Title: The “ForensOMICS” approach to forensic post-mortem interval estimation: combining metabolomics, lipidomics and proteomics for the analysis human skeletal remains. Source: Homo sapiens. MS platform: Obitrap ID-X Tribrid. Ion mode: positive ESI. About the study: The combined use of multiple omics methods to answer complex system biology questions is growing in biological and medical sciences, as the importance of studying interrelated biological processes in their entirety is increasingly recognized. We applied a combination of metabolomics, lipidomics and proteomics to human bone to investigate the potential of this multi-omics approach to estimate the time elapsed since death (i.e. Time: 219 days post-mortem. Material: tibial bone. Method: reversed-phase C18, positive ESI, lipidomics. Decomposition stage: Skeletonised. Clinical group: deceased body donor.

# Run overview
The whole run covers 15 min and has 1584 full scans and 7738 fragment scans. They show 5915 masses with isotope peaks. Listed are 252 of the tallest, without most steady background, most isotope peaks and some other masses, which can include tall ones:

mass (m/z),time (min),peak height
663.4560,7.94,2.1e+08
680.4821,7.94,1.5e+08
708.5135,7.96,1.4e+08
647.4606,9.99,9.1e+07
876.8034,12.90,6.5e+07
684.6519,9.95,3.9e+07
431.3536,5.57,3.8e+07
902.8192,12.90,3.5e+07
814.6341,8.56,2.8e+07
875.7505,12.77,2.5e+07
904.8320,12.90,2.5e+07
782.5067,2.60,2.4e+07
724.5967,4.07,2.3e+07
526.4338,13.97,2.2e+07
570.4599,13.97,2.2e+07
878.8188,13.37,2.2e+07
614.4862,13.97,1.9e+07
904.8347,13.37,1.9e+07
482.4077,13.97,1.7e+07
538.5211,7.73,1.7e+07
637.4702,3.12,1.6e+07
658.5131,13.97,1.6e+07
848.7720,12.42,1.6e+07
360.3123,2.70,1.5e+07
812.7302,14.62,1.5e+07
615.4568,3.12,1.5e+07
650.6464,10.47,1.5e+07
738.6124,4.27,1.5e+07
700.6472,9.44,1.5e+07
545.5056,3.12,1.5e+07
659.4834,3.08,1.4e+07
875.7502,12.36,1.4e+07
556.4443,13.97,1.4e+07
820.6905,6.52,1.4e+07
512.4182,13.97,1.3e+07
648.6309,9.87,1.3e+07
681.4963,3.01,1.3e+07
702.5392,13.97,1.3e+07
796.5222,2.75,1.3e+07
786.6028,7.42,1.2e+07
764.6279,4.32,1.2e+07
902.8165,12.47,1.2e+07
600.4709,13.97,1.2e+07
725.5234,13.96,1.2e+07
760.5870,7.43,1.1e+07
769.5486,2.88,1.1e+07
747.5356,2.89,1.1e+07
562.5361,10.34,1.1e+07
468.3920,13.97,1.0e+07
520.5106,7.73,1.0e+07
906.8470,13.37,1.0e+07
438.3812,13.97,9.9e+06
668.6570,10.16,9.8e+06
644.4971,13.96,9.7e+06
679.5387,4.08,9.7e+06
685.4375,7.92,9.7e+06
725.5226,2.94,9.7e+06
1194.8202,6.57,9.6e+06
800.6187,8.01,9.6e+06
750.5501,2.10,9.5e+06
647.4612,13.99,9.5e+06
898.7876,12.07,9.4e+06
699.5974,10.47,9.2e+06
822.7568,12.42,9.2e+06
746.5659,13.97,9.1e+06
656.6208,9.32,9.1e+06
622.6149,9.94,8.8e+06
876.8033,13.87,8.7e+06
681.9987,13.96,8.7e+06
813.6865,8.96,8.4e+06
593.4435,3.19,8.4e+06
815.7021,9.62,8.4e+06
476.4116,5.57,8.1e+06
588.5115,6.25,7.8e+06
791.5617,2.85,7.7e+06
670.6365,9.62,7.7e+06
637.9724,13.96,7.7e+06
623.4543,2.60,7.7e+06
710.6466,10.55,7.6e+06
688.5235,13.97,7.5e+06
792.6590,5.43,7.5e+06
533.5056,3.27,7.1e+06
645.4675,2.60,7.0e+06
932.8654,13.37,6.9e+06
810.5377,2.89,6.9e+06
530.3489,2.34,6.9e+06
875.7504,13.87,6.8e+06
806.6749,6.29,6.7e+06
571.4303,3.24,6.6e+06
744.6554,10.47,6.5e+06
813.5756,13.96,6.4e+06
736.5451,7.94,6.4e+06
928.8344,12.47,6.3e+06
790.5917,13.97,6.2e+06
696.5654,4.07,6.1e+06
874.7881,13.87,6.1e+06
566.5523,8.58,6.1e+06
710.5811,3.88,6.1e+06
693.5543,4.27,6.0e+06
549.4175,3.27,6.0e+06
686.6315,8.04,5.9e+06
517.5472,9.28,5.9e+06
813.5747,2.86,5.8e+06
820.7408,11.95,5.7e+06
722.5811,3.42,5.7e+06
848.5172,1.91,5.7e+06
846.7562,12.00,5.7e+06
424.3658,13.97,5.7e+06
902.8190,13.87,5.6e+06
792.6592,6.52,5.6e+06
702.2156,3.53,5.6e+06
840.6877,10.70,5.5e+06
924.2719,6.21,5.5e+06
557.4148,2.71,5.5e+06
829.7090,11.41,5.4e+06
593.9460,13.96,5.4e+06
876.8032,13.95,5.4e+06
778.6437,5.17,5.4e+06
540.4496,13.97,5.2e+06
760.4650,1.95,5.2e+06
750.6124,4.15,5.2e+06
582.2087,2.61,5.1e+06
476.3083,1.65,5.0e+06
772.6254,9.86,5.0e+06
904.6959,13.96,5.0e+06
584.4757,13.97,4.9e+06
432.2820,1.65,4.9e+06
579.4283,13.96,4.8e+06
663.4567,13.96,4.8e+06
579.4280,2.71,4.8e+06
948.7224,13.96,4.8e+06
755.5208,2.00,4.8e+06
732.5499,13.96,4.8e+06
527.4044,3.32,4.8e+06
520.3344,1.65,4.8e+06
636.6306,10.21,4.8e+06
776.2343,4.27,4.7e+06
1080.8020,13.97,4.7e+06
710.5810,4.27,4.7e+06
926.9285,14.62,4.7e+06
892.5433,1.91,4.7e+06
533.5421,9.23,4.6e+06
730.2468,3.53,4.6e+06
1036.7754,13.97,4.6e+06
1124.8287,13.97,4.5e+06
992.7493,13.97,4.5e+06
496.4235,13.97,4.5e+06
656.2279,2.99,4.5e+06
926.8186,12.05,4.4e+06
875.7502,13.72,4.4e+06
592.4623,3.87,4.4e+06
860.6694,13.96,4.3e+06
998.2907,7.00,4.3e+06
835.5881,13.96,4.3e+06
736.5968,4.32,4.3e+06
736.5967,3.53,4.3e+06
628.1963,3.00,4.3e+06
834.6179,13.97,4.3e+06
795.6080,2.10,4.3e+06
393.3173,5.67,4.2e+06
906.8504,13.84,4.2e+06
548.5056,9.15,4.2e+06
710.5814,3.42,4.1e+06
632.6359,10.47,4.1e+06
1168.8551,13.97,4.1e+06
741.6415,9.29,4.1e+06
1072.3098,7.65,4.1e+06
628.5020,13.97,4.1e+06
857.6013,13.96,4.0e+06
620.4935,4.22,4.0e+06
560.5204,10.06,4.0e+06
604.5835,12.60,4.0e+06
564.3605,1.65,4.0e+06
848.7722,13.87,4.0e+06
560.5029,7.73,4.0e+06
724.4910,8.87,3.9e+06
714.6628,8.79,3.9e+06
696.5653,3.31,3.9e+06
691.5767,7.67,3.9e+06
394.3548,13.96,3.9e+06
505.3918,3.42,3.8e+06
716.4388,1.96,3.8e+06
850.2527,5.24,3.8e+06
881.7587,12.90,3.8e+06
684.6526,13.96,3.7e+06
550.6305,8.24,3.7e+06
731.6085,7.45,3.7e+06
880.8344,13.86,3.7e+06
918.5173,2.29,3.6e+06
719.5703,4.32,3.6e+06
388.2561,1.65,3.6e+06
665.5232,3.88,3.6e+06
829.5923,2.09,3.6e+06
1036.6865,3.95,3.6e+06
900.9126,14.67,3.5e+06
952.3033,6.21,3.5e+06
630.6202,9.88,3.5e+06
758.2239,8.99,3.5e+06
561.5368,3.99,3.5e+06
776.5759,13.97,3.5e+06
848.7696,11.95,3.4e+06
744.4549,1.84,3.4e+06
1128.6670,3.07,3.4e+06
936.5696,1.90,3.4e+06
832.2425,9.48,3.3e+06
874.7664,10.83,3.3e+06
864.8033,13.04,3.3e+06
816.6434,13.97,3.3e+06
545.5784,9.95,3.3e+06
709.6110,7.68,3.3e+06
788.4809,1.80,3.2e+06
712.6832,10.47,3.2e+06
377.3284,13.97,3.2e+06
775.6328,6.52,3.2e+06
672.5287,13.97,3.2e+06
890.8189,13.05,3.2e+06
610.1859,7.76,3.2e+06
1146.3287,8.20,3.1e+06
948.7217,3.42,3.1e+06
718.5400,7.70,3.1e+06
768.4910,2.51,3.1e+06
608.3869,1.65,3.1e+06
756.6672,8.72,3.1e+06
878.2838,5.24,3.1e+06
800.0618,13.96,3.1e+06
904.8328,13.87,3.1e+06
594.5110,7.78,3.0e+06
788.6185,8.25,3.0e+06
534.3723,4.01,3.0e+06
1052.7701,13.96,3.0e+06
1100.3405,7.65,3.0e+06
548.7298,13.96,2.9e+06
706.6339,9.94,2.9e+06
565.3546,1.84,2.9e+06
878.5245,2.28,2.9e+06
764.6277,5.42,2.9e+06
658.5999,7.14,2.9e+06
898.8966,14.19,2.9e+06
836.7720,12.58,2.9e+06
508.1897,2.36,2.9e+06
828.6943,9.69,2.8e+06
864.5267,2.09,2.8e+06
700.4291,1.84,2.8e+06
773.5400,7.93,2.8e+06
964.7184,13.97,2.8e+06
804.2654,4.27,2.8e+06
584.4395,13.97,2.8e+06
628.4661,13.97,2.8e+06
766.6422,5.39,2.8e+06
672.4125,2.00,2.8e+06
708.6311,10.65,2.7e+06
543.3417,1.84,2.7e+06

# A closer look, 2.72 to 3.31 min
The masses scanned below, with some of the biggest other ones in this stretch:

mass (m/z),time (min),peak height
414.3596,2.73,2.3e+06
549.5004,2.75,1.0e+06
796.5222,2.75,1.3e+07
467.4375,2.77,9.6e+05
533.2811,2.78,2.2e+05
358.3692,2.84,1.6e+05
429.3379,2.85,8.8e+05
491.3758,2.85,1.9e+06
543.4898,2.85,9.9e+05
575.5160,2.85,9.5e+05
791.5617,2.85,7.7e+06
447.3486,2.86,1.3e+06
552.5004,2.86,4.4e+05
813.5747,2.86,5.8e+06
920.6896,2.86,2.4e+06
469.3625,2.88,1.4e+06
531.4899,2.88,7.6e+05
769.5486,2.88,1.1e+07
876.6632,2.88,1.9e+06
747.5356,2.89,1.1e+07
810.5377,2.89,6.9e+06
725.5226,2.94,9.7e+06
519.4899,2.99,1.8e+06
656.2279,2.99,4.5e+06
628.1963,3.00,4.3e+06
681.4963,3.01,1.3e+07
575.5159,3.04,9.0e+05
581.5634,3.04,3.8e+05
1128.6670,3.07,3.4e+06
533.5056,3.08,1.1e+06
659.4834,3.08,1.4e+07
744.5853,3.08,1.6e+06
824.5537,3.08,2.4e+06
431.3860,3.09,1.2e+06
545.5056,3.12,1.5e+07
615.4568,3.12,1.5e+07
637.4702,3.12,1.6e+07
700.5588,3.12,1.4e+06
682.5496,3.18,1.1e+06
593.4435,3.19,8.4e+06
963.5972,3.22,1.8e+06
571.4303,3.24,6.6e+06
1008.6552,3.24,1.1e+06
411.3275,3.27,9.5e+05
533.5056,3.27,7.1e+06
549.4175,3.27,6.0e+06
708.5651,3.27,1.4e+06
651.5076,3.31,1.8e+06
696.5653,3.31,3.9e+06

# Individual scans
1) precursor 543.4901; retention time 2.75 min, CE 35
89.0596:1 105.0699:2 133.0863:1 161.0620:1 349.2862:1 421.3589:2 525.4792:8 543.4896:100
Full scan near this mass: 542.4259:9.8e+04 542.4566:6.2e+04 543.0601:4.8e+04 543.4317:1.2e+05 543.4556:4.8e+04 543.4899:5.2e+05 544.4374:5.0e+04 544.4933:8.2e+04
Ion formula probably C35H63N2O2+. This scan alone may not settle the call. Estimated probability 0.72.
Annotated peaks: 105.0699 = C8H9+; 349.2862 = C21H37N2O2+; 525.4792 = C35H61N2O+ (loss of H2O); 543.4896 = C35H63N2O2+ (precursor)

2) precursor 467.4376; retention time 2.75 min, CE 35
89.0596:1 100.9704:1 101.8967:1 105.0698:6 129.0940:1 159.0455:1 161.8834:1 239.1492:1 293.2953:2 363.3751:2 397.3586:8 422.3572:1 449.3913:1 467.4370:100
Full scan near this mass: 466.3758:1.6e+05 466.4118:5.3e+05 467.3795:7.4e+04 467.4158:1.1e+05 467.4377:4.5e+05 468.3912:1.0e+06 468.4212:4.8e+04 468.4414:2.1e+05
C32H55N2+; most likely C32H55N2 as [M]+. No structure assigned. Estimated probability 0.94. Class: Azoles.
Possible structures for C32H55N2 [M]+ (probability): CCCCCCCCCCCCCCCCc1n(CCCCC)cc[n+]1CCc1ccccc1 (in silico) (0.21); none of these (0.79)
Annotated peaks: 105.0698 = C8H9+; 293.2953 = C19H37N2+; 363.3751 = C24H47N2+; 397.3586 = C27H45N2+ (loss of C5H10); 467.4370 = C32H55N2+ (precursor)

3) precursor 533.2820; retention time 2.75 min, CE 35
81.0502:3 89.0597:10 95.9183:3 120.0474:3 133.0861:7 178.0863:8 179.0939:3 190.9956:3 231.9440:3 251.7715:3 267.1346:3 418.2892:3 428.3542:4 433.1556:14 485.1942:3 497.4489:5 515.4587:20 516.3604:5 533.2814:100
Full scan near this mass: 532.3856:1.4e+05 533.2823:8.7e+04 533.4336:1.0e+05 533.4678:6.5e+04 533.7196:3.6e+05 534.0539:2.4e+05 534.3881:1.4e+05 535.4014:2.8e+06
Ion formula probably C35H37N2O3+. This scan alone may not settle the call. The spectrum may be mixed.

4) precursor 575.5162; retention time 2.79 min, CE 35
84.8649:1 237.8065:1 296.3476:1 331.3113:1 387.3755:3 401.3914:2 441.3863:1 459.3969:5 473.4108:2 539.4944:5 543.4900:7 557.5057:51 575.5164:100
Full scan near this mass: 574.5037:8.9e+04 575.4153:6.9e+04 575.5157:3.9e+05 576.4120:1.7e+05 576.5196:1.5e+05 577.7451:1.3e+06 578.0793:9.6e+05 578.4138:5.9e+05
Ion formula probably C36H67N2O3+. Estimated probability 0.67.
Annotated peaks: 539.4944 = C36H63N2O+ (loss of 2 H2O); 543.4900 = C35H63N2O2+ (loss of CH4O); 557.5057 = C36H65N2O2+ (loss of H2O); 575.5164 = C36H67N2O3+ (precursor)

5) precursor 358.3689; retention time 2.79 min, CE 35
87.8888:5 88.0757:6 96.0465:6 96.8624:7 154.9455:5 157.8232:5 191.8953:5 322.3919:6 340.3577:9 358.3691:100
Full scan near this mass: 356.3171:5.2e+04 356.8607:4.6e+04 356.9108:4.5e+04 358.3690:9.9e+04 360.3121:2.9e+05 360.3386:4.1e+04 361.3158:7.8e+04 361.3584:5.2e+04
C22H48NO2+; most likely C22H47NO2 as [M+H]+. No structure assigned.

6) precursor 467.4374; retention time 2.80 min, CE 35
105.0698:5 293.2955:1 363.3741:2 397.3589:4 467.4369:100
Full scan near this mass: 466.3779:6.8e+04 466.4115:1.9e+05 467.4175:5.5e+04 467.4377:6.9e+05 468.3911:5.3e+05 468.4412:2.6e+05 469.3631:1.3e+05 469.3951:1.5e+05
C32H55N2+; most likely C32H55N2 as [M]+. No structure assigned. Estimated probability 0.95. Class: Azoles.
Possible structures for C32H55N2 [M]+ (probability): CCCCCCCCCCCCCCCCc1n(CCCCC)cc[n+]1CCc1ccccc1 (in silico) (0.21); none of these (0.79)
Annotated peaks: 105.0698 = C8H9+; 293.2955 = C19H37N2+; 363.3741 = C24H47N2+; 397.3589 = C27H45N2+ (loss of C5H10); 467.4369 = C32H55N2+ (precursor)

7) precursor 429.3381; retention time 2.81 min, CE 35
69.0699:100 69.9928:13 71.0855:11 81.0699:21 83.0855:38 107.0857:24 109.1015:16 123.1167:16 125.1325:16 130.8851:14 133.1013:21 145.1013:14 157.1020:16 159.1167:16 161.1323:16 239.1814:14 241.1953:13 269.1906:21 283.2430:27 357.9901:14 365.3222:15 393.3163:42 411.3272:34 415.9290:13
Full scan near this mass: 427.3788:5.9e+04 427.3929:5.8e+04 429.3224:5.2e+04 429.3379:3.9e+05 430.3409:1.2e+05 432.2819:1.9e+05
The ion is C28H45O3+. Estimated probability 1.00.
Annotated peaks: 69.0699 = C5H9+; 71.0855 = C5H11+; 81.0699 = C6H9+; 83.0855 = C6H11+; 107.0857 = C8H11+; 109.1015 = C8H13+; 123.1167 = C9H15+; 125.1325 = C9H17+; 145.1013 = C11H13+; 157.1020 = C12H13+; 159.1167 = C12H15+; 161.1323 = C12H17+; 241.1953 = C18H25+; 269.1906 = C19H25O+; 283.2430 = C21H31+; 393.3163 = C28H41O+ (loss of 2 H2O); 411.3272 = C28H43O2+ (loss of H2O)

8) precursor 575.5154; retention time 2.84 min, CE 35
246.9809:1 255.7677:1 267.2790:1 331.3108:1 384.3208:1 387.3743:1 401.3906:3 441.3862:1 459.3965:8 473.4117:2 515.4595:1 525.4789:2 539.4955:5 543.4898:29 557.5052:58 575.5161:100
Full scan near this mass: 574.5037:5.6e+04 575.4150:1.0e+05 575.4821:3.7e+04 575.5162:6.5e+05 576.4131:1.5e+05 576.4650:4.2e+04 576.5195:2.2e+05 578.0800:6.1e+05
Ion formula probably C36H67N2O3+. Estimated probability 0.67.
Annotated peaks: 401.3906 = C27H49N2+; 459.3965 = C29H51N2O2+; 539.4955 = C36H63N2O+ (loss of 2 H2O); 543.4898 = C35H63N2O2+ (loss of CH4O); 557.5052 = C36H65N2O2+ (loss of H2O); 575.5161 = C36H67N2O3+ (precursor)

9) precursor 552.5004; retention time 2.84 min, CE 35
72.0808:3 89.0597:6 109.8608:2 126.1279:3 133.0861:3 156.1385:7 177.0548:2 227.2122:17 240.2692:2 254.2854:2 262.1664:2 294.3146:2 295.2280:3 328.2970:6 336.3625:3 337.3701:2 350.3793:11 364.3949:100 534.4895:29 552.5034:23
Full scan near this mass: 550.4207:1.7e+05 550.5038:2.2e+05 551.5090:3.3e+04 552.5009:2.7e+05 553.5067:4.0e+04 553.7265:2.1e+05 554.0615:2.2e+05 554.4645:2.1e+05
Ion formula probably C34H66NO4+. Estimated probability 0.73.
Annotated peaks: 156.1385 = C9H18NO+; 350.3793 = C24H48N+; 364.3949 = C25H50N+; 534.4895 = C34H64NO3+ (loss of H2O); 552.5034 = C34H66NO4+ (precursor)

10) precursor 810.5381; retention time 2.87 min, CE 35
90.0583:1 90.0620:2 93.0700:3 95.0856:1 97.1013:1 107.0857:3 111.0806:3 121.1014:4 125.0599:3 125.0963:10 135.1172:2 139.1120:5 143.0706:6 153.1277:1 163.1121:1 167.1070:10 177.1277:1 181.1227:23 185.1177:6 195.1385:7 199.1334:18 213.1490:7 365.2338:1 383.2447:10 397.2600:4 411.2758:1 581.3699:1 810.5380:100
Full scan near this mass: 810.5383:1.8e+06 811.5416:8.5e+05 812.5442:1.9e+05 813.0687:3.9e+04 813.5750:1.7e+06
The ion is C44H76NO12+. Estimated probability 0.99. Class: Carboxylic acids and derivatives.
Annotated peaks: 93.0700 = C7H9+; 95.0856 = C7H11+; 97.1013 = C7H13+; 107.0857 = C8H11+; 111.0806 = C7H11O+; 121.1014 = C9H13+; 125.0599 = C7H9O2+; 125.0963 = C8H13O+; 135.1172 = C10H15+; 139.1120 = C9H15O+; 143.0706 = C7H11O3+; 153.1277 = C10H17O+; 163.1121 = C11H15O+; 167.1070 = C10H15O2+; 177.1277 = C12H17O+; 181.1227 = C11H17O2+; 185.1177 = C10H17O3+; 195.1385 = C12H19O2+; 199.1334 = C11H19O3+; 213.1490 = C12H21O3+; 365.2338 = C21H33O5+; 383.2447 = C24H33NO3+•; 397.2600 = C22H37O6+; 411.2758 = C23H39O6+; 581.3699 = C32H53O9+; 810.5380 = C44H76NO12+ (precursor)

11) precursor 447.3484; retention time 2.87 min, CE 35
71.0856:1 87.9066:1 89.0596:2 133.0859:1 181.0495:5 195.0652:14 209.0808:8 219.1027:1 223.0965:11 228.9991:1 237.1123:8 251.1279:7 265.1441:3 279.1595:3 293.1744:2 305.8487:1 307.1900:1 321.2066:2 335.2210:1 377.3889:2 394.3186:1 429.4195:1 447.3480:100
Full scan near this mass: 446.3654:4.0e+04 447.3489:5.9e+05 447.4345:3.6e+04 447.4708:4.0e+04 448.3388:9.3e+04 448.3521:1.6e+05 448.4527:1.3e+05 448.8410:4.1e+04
Ion formula probably C28H47O4+. Another ion of the same compound would help confirm this. Estimated probability 0.78.
Annotated peaks: 71.0856 = C5H11+; 181.0495 = C9H9O4+; 195.0652 = C10H11O4+; 209.0808 = C11H13O4+; 219.1027 = C13H15O3+; 223.0965 = C12H15O4+; 237.1123 = C13H17O4+; 251.1279 = C14H19O4+; 265.1441 = C15H21O4+; 279.1595 = C16H23O4+; 293.1744 = C17H25O4+; 307.1900 = C18H27O4+; 321.2066 = C19H29O4+; 335.2210 = C20H31O4+; 447.3480 = C28H47O4+ (precursor)

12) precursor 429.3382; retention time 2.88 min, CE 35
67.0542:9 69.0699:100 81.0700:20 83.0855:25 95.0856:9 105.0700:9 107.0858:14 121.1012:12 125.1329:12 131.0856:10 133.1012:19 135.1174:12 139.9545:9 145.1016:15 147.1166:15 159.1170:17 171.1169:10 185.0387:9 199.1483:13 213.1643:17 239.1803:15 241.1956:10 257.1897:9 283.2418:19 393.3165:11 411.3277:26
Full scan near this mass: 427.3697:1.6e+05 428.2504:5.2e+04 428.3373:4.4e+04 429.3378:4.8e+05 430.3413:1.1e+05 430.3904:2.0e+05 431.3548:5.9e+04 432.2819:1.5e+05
The ion is C28H45O3+. Estimated probability 1.00. Class: Steroids and steroid derivatives.
Annotated peaks: 67.0542 = C5H7+; 69.0699 = C5H9+; 81.0700 = C6H9+; 83.0855 = C6H11+; 95.0856 = C7H11+; 105.0700 = C8H9+; 107.0858 = C8H11+; 121.1012 = C9H13+; 125.1329 = C9H17+; 131.0856 = C10H11+; 135.1174 = C10H15+; 145.1016 = C11H13+; 147.1166 = C11H15+; 159.1170 = C12H15+; 171.1169 = C13H15+; 199.1483 = C15H19+; 213.1643 = C16H21+; 239.1803 = C18H23+; 241.1956 = C18H25+; 257.1897 = C18H25O+; 283.2418 = C21H31+; 393.3165 = C28H41O+ (loss of 2 H2O); 411.3277 = C28H43O2+ (loss of H2O)

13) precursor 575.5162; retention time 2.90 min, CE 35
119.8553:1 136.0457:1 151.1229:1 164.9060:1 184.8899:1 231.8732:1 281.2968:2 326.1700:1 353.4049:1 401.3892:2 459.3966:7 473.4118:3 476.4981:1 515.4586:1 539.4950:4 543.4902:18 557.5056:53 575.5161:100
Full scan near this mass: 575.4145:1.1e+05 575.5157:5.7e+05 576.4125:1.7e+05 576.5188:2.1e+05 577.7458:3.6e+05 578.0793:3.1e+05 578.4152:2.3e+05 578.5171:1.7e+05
Ion formula probably C36H67N2O3+. Estimated probability 0.67.
Annotated peaks: 459.3966 = C29H51N2O2+; 473.4118 = C30H53N2O2+; 539.4950 = C36H63N2O+ (loss of 2 H2O); 543.4902 = C35H63N2O2+ (loss of CH4O); 557.5056 = C36H65N2O2+ (loss of H2O); 575.5161 = C36H67N2O3+ (precursor)

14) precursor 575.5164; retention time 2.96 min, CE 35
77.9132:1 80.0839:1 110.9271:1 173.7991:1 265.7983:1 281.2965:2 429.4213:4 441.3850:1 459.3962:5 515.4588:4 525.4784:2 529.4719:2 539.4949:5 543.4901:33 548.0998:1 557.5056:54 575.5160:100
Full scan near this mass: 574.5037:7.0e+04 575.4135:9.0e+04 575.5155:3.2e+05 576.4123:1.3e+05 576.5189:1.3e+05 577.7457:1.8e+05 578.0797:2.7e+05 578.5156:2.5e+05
Ion formula probably C36H67N2O3+. Estimated probability 0.67.
Annotated peaks: 429.4213 = C29H53N2+; 459.3962 = C29H51N2O2+; 515.4588 = C33H59N2O2+ (loss of C3H8O); 529.4719 = C34H61N2O2+ (loss of C2H6O); 539.4949 = C36H63N2O+ (loss of 2 H2O); 543.4901 = C35H63N2O2+ (loss of CH4O); 557.5056 = C36H65N2O2+ (loss of H2O); 575.5160 = C36H67N2O3+ (precursor)

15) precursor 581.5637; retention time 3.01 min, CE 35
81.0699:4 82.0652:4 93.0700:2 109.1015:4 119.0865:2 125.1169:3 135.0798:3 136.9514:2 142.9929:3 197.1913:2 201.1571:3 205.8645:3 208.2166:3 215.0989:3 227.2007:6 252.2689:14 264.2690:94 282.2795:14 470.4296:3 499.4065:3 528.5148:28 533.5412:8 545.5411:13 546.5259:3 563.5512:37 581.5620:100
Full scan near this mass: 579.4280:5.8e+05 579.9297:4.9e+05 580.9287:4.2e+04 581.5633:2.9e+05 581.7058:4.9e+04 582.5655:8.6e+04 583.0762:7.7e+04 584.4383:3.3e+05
C36H73N2O3+; most likely C36H69NO3 as [M+NH4]+. No structure assigned. Estimated probability 0.90. Class: Sphingolipids.
Annotated peaks: 82.0652 = C5H8N+; 227.2007 = C14H27O2+; 252.2689 = C17H34N+; 264.2690 = C18H34N+; 282.2795 = C18H36NO+; 528.5148 = C36H66NO+ (loss of 2 H2O + NH3); 533.5412 = C35H69N2O+ (loss of CH4O2); 545.5411 = C36H69N2O+ (loss of 2 H2O); 563.5512 = C36H71N2O2+ (loss of H2O); 581.5620 = C36H73N2O3+ (precursor)

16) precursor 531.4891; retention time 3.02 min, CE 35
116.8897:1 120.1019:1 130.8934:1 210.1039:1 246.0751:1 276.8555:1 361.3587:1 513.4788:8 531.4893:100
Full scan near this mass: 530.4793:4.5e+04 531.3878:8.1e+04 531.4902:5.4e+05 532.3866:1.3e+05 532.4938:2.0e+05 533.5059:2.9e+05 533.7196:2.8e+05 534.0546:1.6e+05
Ion formula probably C34H63N2O2+. Estimated probability 0.71.
Annotated peaks: 120.1019 = C5H14NO2+; 361.3587 = C24H45N2+; 513.4788 = C34H61N2O+ (loss of H2O); 531.4893 = C34H63N2O2+ (precursor)

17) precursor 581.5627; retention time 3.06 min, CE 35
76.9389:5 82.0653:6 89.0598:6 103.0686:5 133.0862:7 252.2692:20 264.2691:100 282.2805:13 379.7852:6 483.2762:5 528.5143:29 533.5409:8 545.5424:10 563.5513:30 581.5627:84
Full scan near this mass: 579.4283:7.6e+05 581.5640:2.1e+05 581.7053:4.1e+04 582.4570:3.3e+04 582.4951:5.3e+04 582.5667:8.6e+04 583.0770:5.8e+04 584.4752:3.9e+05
C36H73N2O3+; most likely C36H69NO3 as [M+NH4]+. No structure assigned. Estimated probability 0.92. Class: Sphingolipids.
Annotated peaks: 82.0653 = C5H8N+; 252.2692 = C17H34N+; 264.2691 = C18H34N+; 282.2805 = C18H36NO+; 528.5143 = C36H66NO+ (loss of 2 H2O + NH3); 533.5409 = C35H69N2O+ (loss of CH4O2); 545.5424 = C36H69N2O+ (loss of 2 H2O); 563.5513 = C36H71N2O2+ (loss of H2O); 581.5627 = C36H73N2O3+ (precursor)

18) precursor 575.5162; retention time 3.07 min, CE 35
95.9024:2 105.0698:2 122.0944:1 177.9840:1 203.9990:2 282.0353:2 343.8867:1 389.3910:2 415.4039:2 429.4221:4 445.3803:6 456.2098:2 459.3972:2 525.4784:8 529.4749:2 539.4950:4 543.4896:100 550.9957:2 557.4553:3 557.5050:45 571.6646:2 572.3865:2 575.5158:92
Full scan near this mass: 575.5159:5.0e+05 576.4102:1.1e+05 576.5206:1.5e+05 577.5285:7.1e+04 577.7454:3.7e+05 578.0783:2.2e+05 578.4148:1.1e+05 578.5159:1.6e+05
Best formula C36H66N2O3 as [M+H]+; not identified further.
Annotated peaks: 429.4221 = C29H53N2+; 445.3803 = C28H49N2O2+; 525.4784 = C35H61N2O+; 539.4950 = C36H63N2O+ (loss of 2 H2O); 543.4896 = C35H63N2O2+ (loss of CH4O); 557.5050 = C36H65N2O2+ (loss of H2O); 575.5158 = C36H67N2O3+ (precursor)

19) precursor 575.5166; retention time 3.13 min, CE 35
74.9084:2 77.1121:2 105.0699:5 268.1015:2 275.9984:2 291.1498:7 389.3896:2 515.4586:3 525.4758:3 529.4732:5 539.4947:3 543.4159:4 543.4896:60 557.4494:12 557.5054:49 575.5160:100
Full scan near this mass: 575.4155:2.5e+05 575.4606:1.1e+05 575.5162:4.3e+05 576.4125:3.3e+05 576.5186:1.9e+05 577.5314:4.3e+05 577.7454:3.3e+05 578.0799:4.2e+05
Level 4: C36H66N2O3 | [M+H]+.
Annotated peaks: 105.0699 = C8H9+; 389.3896 = C26H49N2+; 515.4586 = C33H59N2O2+ (loss of C3H8O); 529.4732 = C34H61N2O2+ (loss of C2H6O); 539.4947 = C36H63N2O+ (loss of 2 H2O); 543.4896 = C35H63N2O2+ (loss of CH4O); 557.5054 = C36H65N2O2+ (loss of H2O); 575.5160 = C36H67N2O3+ (precursor)

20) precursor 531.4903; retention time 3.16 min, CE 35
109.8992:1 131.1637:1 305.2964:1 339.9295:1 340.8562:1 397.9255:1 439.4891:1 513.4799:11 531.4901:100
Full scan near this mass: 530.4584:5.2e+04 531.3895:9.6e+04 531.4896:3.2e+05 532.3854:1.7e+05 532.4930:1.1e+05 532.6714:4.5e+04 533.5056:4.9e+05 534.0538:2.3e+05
Ion formula probably C34H63N2O2+. This scan alone may not settle the call. Estimated probability 0.77.
Annotated peaks: 305.2964 = C20H37N2+; 513.4799 = C34H61N2O+ (loss of H2O); 531.4901 = C34H63N2O2+ (precursor)

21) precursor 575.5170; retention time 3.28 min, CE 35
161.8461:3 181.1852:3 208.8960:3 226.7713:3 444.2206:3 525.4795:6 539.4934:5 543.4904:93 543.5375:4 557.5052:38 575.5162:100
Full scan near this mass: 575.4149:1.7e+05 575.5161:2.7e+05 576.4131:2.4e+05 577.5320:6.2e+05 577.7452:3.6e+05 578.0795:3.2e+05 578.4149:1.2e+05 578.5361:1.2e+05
Mass differences fit H2O to 557.5052, CH4O to 543.4904. Ranked ion formulas (unconfirmed): C36H67N2O3+, score 0.87. Top candidate: [M+H]+ of C36H66N2O3. If C36H67N2O3+: fragments: 557.5052 C36H65N2O2+, 543.4904 C35H63N2O2+, 539.4934 C36H63N2O+, 525.4795 C35H61N2O+.

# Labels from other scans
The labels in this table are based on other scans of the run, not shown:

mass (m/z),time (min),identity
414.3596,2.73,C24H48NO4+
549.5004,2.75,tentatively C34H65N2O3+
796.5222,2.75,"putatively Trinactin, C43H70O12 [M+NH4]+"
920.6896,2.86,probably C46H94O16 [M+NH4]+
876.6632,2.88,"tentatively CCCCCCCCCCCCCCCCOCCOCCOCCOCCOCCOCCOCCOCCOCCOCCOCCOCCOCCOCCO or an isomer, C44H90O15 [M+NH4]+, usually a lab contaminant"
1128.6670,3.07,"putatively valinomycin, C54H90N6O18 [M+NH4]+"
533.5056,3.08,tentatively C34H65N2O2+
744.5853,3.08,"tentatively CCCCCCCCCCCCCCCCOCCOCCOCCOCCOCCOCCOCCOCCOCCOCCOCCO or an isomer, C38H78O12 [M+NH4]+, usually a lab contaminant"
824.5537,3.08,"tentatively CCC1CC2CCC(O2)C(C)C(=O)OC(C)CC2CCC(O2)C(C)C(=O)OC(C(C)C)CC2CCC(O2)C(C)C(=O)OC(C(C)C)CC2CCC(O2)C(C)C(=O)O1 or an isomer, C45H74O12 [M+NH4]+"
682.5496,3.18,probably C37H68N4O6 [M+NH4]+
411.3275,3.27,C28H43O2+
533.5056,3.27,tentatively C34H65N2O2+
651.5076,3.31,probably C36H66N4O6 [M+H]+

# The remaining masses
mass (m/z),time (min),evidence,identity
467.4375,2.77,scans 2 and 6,probably C32H55N2 [M]+
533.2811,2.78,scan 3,tentatively C35H37N2O3+ (the spectrum may be mixed)
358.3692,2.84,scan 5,probably C22H47NO2 [M+H]+
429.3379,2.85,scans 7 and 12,C28H45O3+
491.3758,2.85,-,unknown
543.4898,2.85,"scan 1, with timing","C35H63N2O2+, probably an in-source fragment of the molecule that gives 575.5160 (tentatively C36H67N2O3+)"
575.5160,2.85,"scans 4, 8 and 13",tentatively C36H67N2O3+
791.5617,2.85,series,"likely a PEG-type polymer or detergent, one of a series 44.026 Da apart in neutral mass"
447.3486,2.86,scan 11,tentatively C28H47O4+
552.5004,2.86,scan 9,tentatively C34H66NO4+
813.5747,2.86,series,"likely a PEG-type polymer or detergent, one of a series 44.026 Da apart in neutral mass"
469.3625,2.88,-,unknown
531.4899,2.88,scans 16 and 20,tentatively C34H63N2O2+
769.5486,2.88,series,"likely a PEG-type polymer or detergent, one of a series 44.026 Da apart in neutral mass"
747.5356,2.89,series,"likely a PEG-type polymer or detergent, one of a series 44.026 Da apart in neutral mass"
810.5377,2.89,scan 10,C44H76NO12+
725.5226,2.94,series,"likely a PEG-type polymer or detergent, one of a series 44.026 Da apart in neutral mass"
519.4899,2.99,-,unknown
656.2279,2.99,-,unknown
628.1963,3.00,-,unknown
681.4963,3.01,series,"likely a PEG-type polymer or detergent, one of a series 44.026 Da apart in neutral mass"
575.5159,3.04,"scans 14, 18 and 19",probably C36H66N2O3 [M+H]+
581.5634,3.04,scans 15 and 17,probably C36H69NO3 [M+NH4]+
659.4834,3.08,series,"likely a PEG-type polymer or detergent, one of a series 44.026 Da apart in neutral mass"
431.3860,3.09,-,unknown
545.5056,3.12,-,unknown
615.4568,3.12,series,"likely a PEG-type polymer or detergent, one of a series 44.026 Da apart in neutral mass"
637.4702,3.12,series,"likely a PEG-type polymer or detergent, one of a series 44.026 Da apart in neutral mass"
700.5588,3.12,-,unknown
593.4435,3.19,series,"likely a PEG-type polymer or detergent, one of a series 44.026 Da apart in neutral mass"
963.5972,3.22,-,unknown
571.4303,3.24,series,"likely a PEG-type polymer or detergent, one of a series 44.026 Da apart in neutral mass"
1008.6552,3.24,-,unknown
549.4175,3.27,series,"likely a PEG-type polymer or detergent, one of a series 44.026 Da apart in neutral mass"
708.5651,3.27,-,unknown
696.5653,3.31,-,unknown